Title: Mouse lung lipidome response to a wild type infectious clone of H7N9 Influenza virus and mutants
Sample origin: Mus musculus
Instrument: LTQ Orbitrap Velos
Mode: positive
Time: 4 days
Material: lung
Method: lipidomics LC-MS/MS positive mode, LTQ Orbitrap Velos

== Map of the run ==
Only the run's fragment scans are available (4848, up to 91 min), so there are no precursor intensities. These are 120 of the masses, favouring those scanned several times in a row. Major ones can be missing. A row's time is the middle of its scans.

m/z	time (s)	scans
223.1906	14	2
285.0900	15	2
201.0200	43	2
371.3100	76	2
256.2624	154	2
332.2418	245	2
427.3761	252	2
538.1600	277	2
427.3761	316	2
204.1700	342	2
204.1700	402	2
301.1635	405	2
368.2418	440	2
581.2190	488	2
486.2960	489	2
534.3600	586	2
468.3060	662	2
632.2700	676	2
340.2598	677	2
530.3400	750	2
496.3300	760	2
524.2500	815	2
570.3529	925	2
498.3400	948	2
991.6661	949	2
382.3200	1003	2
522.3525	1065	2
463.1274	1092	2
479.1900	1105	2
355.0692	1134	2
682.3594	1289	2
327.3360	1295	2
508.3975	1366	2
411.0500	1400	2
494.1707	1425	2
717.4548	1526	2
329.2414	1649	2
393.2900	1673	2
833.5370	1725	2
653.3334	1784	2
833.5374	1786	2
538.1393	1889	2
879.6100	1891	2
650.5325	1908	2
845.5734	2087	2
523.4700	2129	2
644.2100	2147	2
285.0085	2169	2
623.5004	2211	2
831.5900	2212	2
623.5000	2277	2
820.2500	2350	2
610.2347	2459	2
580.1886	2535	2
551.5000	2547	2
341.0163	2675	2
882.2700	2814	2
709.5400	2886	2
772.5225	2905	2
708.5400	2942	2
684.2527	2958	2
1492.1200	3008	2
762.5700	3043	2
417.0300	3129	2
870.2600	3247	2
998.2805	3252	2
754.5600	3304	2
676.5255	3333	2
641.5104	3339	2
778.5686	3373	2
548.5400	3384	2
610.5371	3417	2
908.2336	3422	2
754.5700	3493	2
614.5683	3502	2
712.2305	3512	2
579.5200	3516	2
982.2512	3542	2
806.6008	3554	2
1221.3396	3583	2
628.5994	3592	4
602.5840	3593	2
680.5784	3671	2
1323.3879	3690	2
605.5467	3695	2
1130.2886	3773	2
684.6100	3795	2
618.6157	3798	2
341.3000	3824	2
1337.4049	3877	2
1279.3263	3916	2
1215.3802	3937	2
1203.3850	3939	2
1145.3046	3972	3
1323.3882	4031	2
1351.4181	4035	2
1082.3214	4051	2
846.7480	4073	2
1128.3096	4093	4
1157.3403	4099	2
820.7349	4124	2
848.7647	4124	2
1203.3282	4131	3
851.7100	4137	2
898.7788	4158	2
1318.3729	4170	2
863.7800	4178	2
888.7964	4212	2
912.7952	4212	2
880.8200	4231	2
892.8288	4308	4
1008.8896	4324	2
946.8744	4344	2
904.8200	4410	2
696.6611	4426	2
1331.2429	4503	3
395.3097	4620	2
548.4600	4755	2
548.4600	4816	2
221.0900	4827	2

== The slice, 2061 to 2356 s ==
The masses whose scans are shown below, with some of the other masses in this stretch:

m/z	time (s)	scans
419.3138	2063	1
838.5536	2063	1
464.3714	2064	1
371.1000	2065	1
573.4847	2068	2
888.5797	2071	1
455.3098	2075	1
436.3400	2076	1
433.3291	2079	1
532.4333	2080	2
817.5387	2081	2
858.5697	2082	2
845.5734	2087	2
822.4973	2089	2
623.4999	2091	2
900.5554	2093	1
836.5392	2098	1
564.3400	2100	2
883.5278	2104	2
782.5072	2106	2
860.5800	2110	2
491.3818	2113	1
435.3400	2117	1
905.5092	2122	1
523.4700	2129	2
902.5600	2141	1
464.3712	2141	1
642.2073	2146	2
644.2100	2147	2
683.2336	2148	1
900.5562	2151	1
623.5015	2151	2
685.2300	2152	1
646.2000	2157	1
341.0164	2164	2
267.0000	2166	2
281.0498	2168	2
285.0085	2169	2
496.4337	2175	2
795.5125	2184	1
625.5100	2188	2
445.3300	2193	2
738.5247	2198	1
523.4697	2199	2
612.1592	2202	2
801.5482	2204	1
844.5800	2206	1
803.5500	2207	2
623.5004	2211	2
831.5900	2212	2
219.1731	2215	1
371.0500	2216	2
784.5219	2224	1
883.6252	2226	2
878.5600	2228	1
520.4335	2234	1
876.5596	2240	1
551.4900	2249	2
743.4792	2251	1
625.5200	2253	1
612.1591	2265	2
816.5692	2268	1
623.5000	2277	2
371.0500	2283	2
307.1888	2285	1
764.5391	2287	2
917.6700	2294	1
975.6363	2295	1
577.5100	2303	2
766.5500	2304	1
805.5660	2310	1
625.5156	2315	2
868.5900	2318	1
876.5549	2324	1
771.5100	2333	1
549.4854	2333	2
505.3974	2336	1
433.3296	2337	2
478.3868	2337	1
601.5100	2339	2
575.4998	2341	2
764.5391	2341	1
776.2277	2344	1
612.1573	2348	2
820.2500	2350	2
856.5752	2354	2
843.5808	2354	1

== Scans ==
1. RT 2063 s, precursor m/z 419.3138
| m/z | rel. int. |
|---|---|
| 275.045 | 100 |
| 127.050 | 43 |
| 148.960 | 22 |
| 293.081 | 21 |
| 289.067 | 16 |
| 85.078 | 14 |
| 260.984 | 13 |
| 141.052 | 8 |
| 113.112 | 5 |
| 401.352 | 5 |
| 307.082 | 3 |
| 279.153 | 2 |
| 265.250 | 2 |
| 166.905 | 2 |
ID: Ion formula C26H43O4+; adduct and structure open. This scan alone may not settle the call. Much of the strong signal is not assigned to this ion.

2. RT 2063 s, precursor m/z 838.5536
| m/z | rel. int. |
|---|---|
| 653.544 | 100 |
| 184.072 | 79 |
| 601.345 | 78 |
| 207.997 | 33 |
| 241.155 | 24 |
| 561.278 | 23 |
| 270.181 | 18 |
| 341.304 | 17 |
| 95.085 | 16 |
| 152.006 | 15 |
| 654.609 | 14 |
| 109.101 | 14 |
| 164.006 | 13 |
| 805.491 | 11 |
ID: Ion formula C46H81NO10P+; adduct and structure open. Class: Glycerophospholipids.
Assigned peaks: 95.085 C7H11+ | 109.101 C8H13+ | 184.072 C5H15NO4P+ | 241.155 C10H26O4P+ | 270.181 C11H29NO4P+ | 341.304 C21H41O3+ | 561.278 C27H46O10P+ | 601.345 C31H54O9P+

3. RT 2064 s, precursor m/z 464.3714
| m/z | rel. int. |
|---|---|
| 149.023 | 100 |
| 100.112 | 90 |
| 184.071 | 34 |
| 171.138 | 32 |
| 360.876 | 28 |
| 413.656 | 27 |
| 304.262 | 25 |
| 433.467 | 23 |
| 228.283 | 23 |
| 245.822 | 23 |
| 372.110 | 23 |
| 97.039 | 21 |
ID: Small ions: 171.138 C10H19O2+, 100.112 C6H14N+, 97.039 C4H5N2O+.

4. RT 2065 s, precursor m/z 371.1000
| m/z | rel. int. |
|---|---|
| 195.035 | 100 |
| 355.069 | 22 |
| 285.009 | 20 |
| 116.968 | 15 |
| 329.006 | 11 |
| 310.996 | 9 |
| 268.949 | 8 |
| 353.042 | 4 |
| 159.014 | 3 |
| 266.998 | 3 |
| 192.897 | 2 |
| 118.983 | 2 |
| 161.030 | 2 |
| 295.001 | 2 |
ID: Reads as siloxane background ion. This scan alone may not settle the call.

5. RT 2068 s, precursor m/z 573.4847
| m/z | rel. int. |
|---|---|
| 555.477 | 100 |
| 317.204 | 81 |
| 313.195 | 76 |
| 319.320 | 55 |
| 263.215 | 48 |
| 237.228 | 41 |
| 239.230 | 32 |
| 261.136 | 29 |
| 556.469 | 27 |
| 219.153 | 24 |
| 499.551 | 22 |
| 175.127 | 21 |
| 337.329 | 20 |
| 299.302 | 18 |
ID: Best ion formula, uncertain: C37H65O4+.

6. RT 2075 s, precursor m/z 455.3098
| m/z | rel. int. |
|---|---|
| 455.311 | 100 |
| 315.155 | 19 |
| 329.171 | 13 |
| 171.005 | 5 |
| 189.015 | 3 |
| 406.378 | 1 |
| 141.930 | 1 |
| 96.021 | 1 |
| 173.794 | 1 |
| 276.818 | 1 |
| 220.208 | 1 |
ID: [M+Na]+ of C27H44O4; a weak lead is CC(C)CCCCCCCOC(=O)c1ccccc1C(=O)OCCCCCCC(C)C or something close to it. Class: Benzene and substituted derivatives.
Assigned peaks: 189.015 C8H6NaO4+ | 315.155 C17H24NaO4+ | 329.171 C18H26NaO4+ | 455.311 C27H44NaO4+ (precursor)

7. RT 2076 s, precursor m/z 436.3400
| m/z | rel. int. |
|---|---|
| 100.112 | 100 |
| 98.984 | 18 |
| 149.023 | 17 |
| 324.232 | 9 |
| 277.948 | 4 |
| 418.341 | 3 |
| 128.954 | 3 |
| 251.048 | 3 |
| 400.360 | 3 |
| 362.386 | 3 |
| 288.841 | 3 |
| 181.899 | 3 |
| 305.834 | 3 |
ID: Small ions: 100.112 C6H14N+. Formula candidates: C26H46NO4+ 0.25.

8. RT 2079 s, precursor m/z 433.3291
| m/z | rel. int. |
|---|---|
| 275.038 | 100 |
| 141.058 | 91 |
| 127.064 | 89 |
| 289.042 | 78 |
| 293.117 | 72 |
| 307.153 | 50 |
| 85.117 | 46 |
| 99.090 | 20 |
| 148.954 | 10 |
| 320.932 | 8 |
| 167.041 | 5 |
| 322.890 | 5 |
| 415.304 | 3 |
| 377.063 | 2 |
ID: Best ion formula, uncertain: C27H45O4+. This ion alone may not settle the call. Much of the strong signal is not assigned to this ion.

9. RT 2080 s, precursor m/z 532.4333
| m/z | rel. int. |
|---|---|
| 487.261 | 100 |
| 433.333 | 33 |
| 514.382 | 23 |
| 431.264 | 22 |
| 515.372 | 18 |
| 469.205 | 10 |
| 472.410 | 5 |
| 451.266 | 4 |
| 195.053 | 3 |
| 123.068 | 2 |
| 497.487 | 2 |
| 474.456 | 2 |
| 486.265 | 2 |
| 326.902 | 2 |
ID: Best ion formula, uncertain: C33H58NO4+. This scan alone may not settle the call. Much of the strong signal is not assigned to this ion.

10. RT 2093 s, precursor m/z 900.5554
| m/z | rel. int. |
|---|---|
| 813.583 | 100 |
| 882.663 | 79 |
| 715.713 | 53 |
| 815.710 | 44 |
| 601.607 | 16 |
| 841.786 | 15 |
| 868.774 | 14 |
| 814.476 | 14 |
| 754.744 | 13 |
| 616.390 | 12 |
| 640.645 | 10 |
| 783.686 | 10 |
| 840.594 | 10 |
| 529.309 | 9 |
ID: Best ion formula, uncertain: C47H83NO13P+. This ion alone may not settle the call. Much of the strong signal is not assigned to this ion.

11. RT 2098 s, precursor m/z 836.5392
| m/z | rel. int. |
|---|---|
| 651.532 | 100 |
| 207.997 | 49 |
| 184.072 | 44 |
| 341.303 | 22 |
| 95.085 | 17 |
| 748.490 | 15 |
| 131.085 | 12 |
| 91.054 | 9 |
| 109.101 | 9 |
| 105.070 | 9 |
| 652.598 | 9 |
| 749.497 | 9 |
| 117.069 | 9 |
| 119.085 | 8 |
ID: Tentatively the lipid PS 40:6 (C46H78NO10P, [M+H]+).
Assigned peaks: 91.054 C7H7+ | 95.085 C7H11+ | 105.070 C8H9+ | 109.101 C8H13+ | 117.069 C9H9+ | 119.085 C9H11+ | 131.085 C10H11+ | 184.072 C5H15NO4P+ | 341.303 C21H41O3+ | 652.598 C44H78NO2+ | 748.490 C42H71NO8P+

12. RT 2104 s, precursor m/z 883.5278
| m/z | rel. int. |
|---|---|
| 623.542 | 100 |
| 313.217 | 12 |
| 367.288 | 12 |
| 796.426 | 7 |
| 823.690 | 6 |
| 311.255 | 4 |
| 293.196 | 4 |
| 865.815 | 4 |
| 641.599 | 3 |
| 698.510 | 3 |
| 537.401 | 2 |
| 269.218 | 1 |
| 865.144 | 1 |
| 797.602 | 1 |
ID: Ion formula C47H80O13P+; adduct and structure open. This scan alone may not settle the call.

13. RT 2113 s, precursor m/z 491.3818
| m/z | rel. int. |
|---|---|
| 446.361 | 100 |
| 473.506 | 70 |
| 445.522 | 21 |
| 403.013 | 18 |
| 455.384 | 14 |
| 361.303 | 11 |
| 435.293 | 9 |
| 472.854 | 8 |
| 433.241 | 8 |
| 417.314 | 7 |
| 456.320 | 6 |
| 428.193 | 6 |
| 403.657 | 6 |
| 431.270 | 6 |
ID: Best ion formula, uncertain: C29H51N2O4+.

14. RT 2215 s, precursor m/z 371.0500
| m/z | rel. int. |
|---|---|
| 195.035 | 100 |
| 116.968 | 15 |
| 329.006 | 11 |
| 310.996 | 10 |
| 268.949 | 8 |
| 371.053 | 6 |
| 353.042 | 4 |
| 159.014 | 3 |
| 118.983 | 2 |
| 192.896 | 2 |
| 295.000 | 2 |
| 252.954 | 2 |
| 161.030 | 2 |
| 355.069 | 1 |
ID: Formula candidates: C15H16FN2O4S2+ 0.36.

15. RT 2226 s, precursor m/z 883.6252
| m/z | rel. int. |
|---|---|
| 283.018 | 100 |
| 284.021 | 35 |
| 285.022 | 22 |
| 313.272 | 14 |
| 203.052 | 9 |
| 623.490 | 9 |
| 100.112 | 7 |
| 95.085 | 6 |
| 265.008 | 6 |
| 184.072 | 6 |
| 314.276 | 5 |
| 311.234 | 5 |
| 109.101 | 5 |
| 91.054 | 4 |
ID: Small ions: 100.112 C6H14N+, 95.085 C7H11+.

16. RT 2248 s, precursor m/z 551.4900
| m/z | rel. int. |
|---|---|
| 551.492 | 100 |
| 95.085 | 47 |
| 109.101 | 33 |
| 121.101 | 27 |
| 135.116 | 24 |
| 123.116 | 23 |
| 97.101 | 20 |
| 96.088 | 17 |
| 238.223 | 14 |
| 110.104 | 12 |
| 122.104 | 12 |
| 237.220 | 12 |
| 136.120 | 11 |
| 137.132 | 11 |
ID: Small ions: 137.132 C10H17+, 135.116 C10H15+, 123.116 C9H15+, 121.101 C9H13+, 109.101 C8H13+, 97.101 C7H13+, 95.085 C7H11+. Formula candidates: C37H63N2O+ 0.10.

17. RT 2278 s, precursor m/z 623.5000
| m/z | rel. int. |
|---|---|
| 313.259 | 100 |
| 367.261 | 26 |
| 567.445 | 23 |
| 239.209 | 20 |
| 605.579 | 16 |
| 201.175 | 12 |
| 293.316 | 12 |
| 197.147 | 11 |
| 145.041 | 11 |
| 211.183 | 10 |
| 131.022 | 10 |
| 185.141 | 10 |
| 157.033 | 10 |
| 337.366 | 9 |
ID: Ion formula C41H67O4+; adduct and structure open. This scan alone may not settle the call. Much of the strong signal is not assigned to this ion.

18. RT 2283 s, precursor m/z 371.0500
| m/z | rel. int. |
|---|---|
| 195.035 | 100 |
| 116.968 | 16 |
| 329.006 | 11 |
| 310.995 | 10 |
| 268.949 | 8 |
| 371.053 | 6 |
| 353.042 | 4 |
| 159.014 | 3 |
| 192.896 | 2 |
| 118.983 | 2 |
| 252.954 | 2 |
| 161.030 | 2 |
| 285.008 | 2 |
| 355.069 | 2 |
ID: Formula candidates: C15H16FN2O4S2+ 0.36.

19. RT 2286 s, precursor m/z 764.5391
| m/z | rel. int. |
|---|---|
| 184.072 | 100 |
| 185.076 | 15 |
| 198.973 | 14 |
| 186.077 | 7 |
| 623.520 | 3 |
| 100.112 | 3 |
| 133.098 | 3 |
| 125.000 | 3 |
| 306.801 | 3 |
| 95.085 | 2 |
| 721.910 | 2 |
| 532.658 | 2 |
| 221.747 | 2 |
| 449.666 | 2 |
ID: Likely the lipid PS 34:0 (C40H78NO10P, [M+H]+).
Assigned peaks: 184.072 C5H15NO4P+

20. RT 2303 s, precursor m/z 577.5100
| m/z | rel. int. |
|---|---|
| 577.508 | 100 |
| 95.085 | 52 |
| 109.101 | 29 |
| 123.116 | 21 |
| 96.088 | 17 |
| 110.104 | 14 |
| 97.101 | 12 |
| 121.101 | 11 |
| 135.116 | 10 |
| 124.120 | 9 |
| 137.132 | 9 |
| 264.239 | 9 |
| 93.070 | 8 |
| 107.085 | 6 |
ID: Small ions: 137.132 C10H17+, 135.116 C10H15+, 123.116 C9H15+, 121.101 C9H13+, 109.101 C8H13+, 107.085 C8H11+, 97.101 C7H13+, 95.085 C7H11+, 93.070 C7H9+.

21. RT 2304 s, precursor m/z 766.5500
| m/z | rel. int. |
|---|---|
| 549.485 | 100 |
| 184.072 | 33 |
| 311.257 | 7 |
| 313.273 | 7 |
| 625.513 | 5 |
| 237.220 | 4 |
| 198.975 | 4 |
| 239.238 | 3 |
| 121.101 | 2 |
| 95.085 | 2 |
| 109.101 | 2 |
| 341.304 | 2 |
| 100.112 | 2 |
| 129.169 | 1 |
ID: Best ion formula, uncertain: C40H81NO10P+.
Assigned peaks: 184.072 C5H15NO4P+ | 311.257 C19H35O3+ | 313.273 C19H37O3+ | 549.485 C35H65O4+ | 625.513 C34H74O7P+

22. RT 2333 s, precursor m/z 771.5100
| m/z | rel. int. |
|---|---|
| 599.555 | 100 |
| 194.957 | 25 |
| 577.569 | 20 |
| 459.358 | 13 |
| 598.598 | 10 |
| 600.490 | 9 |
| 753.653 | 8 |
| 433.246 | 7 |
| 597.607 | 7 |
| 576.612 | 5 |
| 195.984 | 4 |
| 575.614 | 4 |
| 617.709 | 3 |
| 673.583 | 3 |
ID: Best ion formula, uncertain: C42H76O10P+. This scan alone may not settle the call.

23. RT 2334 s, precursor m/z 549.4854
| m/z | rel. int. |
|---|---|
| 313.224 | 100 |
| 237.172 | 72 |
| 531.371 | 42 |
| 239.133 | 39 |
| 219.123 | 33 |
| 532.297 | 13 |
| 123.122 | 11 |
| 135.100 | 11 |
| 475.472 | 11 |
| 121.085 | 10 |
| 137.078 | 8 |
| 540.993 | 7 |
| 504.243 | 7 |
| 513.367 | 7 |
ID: Ion formula C35H65O4+; adduct and structure open. This scan alone may not settle the call. Much of the strong signal is not assigned to this ion.

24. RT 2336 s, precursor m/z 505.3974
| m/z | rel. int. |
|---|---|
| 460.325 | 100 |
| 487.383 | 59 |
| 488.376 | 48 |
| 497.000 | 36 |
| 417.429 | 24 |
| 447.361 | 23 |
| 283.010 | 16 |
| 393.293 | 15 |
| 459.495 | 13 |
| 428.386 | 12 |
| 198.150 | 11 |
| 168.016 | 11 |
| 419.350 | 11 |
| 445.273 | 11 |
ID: Best ion formula, uncertain: C30H53N2O4+.

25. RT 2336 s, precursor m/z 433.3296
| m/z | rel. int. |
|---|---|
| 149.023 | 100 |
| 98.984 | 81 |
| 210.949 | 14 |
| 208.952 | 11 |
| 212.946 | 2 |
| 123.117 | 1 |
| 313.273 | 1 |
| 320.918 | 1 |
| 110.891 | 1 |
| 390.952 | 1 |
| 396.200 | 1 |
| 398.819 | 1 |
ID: Best ion formula, uncertain: C27H45O4+. Much of the strong signal is not assigned to this ion.

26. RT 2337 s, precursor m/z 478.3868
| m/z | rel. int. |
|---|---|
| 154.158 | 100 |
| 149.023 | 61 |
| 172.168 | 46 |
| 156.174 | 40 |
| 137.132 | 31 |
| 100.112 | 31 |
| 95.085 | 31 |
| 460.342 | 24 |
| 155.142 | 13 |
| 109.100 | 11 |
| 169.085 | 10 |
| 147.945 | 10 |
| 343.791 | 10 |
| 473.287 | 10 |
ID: Small ions: 156.174 C10H22N+, 155.142 C10H19O+, 154.158 C10H20N+, 137.132 C10H17+, 100.112 C6H14N+, 95.085 C7H11+.

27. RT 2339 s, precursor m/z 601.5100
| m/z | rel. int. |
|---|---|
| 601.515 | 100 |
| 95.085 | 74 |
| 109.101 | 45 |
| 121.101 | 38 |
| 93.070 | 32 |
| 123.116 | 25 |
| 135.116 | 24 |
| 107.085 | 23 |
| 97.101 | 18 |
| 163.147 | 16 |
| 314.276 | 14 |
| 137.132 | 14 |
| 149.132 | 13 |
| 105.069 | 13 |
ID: Small ions: 163.147 C12H19+, 149.132 C11H17+, 137.132 C10H17+, 135.116 C10H15+, 123.116 C9H15+, 121.101 C9H13+, 109.101 C8H13+, 107.085 C8H11+, 105.069 C8H9+, 97.101 C7H13+, 95.085 C7H11+, 93.070 C7H9+. Formula candidates: C34H69N2O6+ 0.40.

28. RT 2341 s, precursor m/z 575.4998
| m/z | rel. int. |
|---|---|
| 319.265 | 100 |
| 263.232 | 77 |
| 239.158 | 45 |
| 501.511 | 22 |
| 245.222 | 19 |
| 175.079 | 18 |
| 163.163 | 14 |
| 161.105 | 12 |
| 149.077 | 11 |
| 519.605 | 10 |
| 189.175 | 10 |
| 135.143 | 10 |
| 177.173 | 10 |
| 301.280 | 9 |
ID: Ion formula C37H67O4+; adduct and structure open. This scan alone may not settle the call.

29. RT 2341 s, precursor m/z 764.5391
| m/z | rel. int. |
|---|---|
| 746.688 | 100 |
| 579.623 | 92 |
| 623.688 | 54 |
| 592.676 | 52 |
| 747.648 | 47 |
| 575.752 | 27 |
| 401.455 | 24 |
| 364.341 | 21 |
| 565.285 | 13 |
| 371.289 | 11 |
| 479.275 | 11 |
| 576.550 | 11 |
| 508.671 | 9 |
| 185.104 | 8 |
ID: Best ion formula, uncertain: C40H79NO10P+. Much of the strong signal is not assigned to this ion.

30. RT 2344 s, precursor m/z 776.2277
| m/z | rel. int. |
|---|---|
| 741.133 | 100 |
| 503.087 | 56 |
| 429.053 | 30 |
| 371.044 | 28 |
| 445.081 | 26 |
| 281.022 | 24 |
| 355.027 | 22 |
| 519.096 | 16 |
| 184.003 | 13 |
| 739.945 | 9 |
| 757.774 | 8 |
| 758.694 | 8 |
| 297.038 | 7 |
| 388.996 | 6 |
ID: Reads as siloxane background ion. This scan alone may not settle the call.

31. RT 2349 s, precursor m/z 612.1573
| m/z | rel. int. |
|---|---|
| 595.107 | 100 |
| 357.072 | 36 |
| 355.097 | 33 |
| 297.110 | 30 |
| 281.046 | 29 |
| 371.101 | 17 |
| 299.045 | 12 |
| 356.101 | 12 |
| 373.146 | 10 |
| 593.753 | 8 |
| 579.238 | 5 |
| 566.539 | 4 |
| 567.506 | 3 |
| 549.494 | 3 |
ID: Reads as siloxane background ion. This scan alone may not settle the call.

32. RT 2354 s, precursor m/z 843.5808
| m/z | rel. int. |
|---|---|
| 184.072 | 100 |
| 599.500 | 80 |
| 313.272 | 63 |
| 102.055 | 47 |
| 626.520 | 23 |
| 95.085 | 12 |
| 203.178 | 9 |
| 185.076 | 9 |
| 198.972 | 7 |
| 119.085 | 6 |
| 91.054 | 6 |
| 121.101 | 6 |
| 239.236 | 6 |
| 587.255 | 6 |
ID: Small ions: 121.101 C9H13+, 119.085 C9H11+, 102.055 C4H8NO2+, 95.085 C7H11+, 91.054 C7H7+.

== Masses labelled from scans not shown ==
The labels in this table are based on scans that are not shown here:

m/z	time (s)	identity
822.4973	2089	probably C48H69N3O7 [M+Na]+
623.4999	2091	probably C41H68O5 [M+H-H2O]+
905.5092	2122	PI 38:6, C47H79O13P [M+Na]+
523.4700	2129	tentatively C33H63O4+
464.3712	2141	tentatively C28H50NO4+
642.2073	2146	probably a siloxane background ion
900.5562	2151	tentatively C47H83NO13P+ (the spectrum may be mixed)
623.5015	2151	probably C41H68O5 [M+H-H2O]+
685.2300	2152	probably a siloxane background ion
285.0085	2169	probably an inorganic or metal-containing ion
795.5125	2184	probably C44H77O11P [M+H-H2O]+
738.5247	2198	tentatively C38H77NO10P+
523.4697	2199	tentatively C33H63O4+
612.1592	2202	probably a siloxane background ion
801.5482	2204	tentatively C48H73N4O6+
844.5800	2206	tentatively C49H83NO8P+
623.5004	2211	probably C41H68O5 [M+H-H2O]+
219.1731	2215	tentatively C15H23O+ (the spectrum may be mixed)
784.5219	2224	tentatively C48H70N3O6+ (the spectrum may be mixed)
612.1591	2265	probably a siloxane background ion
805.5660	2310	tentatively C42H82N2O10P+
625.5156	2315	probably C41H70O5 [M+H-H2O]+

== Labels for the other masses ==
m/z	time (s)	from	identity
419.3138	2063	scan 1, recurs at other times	probably C26H43O4+ (the spectrum may be mixed) (perhaps background, or a peak's tail)
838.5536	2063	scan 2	C46H81NO10P+
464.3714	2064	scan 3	not assigned
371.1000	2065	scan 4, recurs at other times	probably a siloxane background ion (perhaps background, or a peak's tail)
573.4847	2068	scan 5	tentatively C37H65O4+
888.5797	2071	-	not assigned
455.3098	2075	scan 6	tentatively CC(C)CCCCCCCOC(=O)c1ccccc1C(=O)OCCCCCCC(C)C or an isomer, C27H44O4 [M+Na]+, usually a lab contaminant
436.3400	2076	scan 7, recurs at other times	not assigned (perhaps background, or a peak's tail)
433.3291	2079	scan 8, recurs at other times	tentatively C27H45O4+ (the spectrum may be mixed) (perhaps background, or a peak's tail)
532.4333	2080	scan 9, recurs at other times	tentatively C33H58NO4+ (the spectrum may be mixed) (perhaps background, or a peak's tail)
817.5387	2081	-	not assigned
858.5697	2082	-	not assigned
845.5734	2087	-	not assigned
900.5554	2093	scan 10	tentatively C47H83NO13P+ (the spectrum may be mixed)
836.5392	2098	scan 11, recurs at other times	tentatively PS 40:6, C46H78NO10P [M+H]+ (perhaps background, or a peak's tail)
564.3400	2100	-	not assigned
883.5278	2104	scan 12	probably C47H80O13P+
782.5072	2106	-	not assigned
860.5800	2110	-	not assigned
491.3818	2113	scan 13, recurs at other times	tentatively C29H51N2O4+ (perhaps background, or a peak's tail)
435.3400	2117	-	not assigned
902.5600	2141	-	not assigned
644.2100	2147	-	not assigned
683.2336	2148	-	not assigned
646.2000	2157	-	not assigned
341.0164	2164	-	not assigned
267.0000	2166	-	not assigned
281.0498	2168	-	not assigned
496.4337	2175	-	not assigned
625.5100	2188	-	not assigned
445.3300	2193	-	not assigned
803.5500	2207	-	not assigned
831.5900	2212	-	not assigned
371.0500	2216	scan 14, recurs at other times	not assigned (perhaps background, or a peak's tail)
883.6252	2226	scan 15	not assigned
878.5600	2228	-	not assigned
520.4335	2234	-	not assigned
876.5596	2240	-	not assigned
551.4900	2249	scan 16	not assigned
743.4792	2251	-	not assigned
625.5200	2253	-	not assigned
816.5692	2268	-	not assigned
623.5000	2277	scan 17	probably C41H67O4+ (the spectrum may be mixed)
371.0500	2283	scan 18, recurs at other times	not assigned (perhaps background, or a peak's tail)
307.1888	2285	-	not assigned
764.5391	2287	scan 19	likely PS 34:0, C40H78NO10P [M+H]+
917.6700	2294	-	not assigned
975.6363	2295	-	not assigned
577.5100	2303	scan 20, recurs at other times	not assigned (perhaps background, or a peak's tail)
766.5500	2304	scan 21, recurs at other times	tentatively C40H81NO10P+ (perhaps background, or a peak's tail)
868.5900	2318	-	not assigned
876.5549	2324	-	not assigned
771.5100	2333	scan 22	tentatively C42H76O10P+
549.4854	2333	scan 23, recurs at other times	probably C35H65O4+ (the spectrum may be mixed) (perhaps background, or a peak's tail)
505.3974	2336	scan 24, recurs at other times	tentatively C30H53N2O4+ (perhaps background, or a peak's tail)
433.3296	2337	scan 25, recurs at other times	tentatively C27H45O4+ (the spectrum may be mixed) (perhaps background, or a peak's tail)
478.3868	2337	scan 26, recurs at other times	not assigned (perhaps background, or a peak's tail)
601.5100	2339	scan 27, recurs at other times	not assigned (perhaps background, or a peak's tail)
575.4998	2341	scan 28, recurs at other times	probably C37H67O4+ (perhaps background, or a peak's tail)
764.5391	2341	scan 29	tentatively C40H79NO10P+ (the spectrum may be mixed)
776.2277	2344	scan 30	probably a siloxane background ion
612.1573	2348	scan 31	probably a siloxane background ion
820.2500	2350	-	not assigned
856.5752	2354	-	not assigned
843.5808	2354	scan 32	not assigned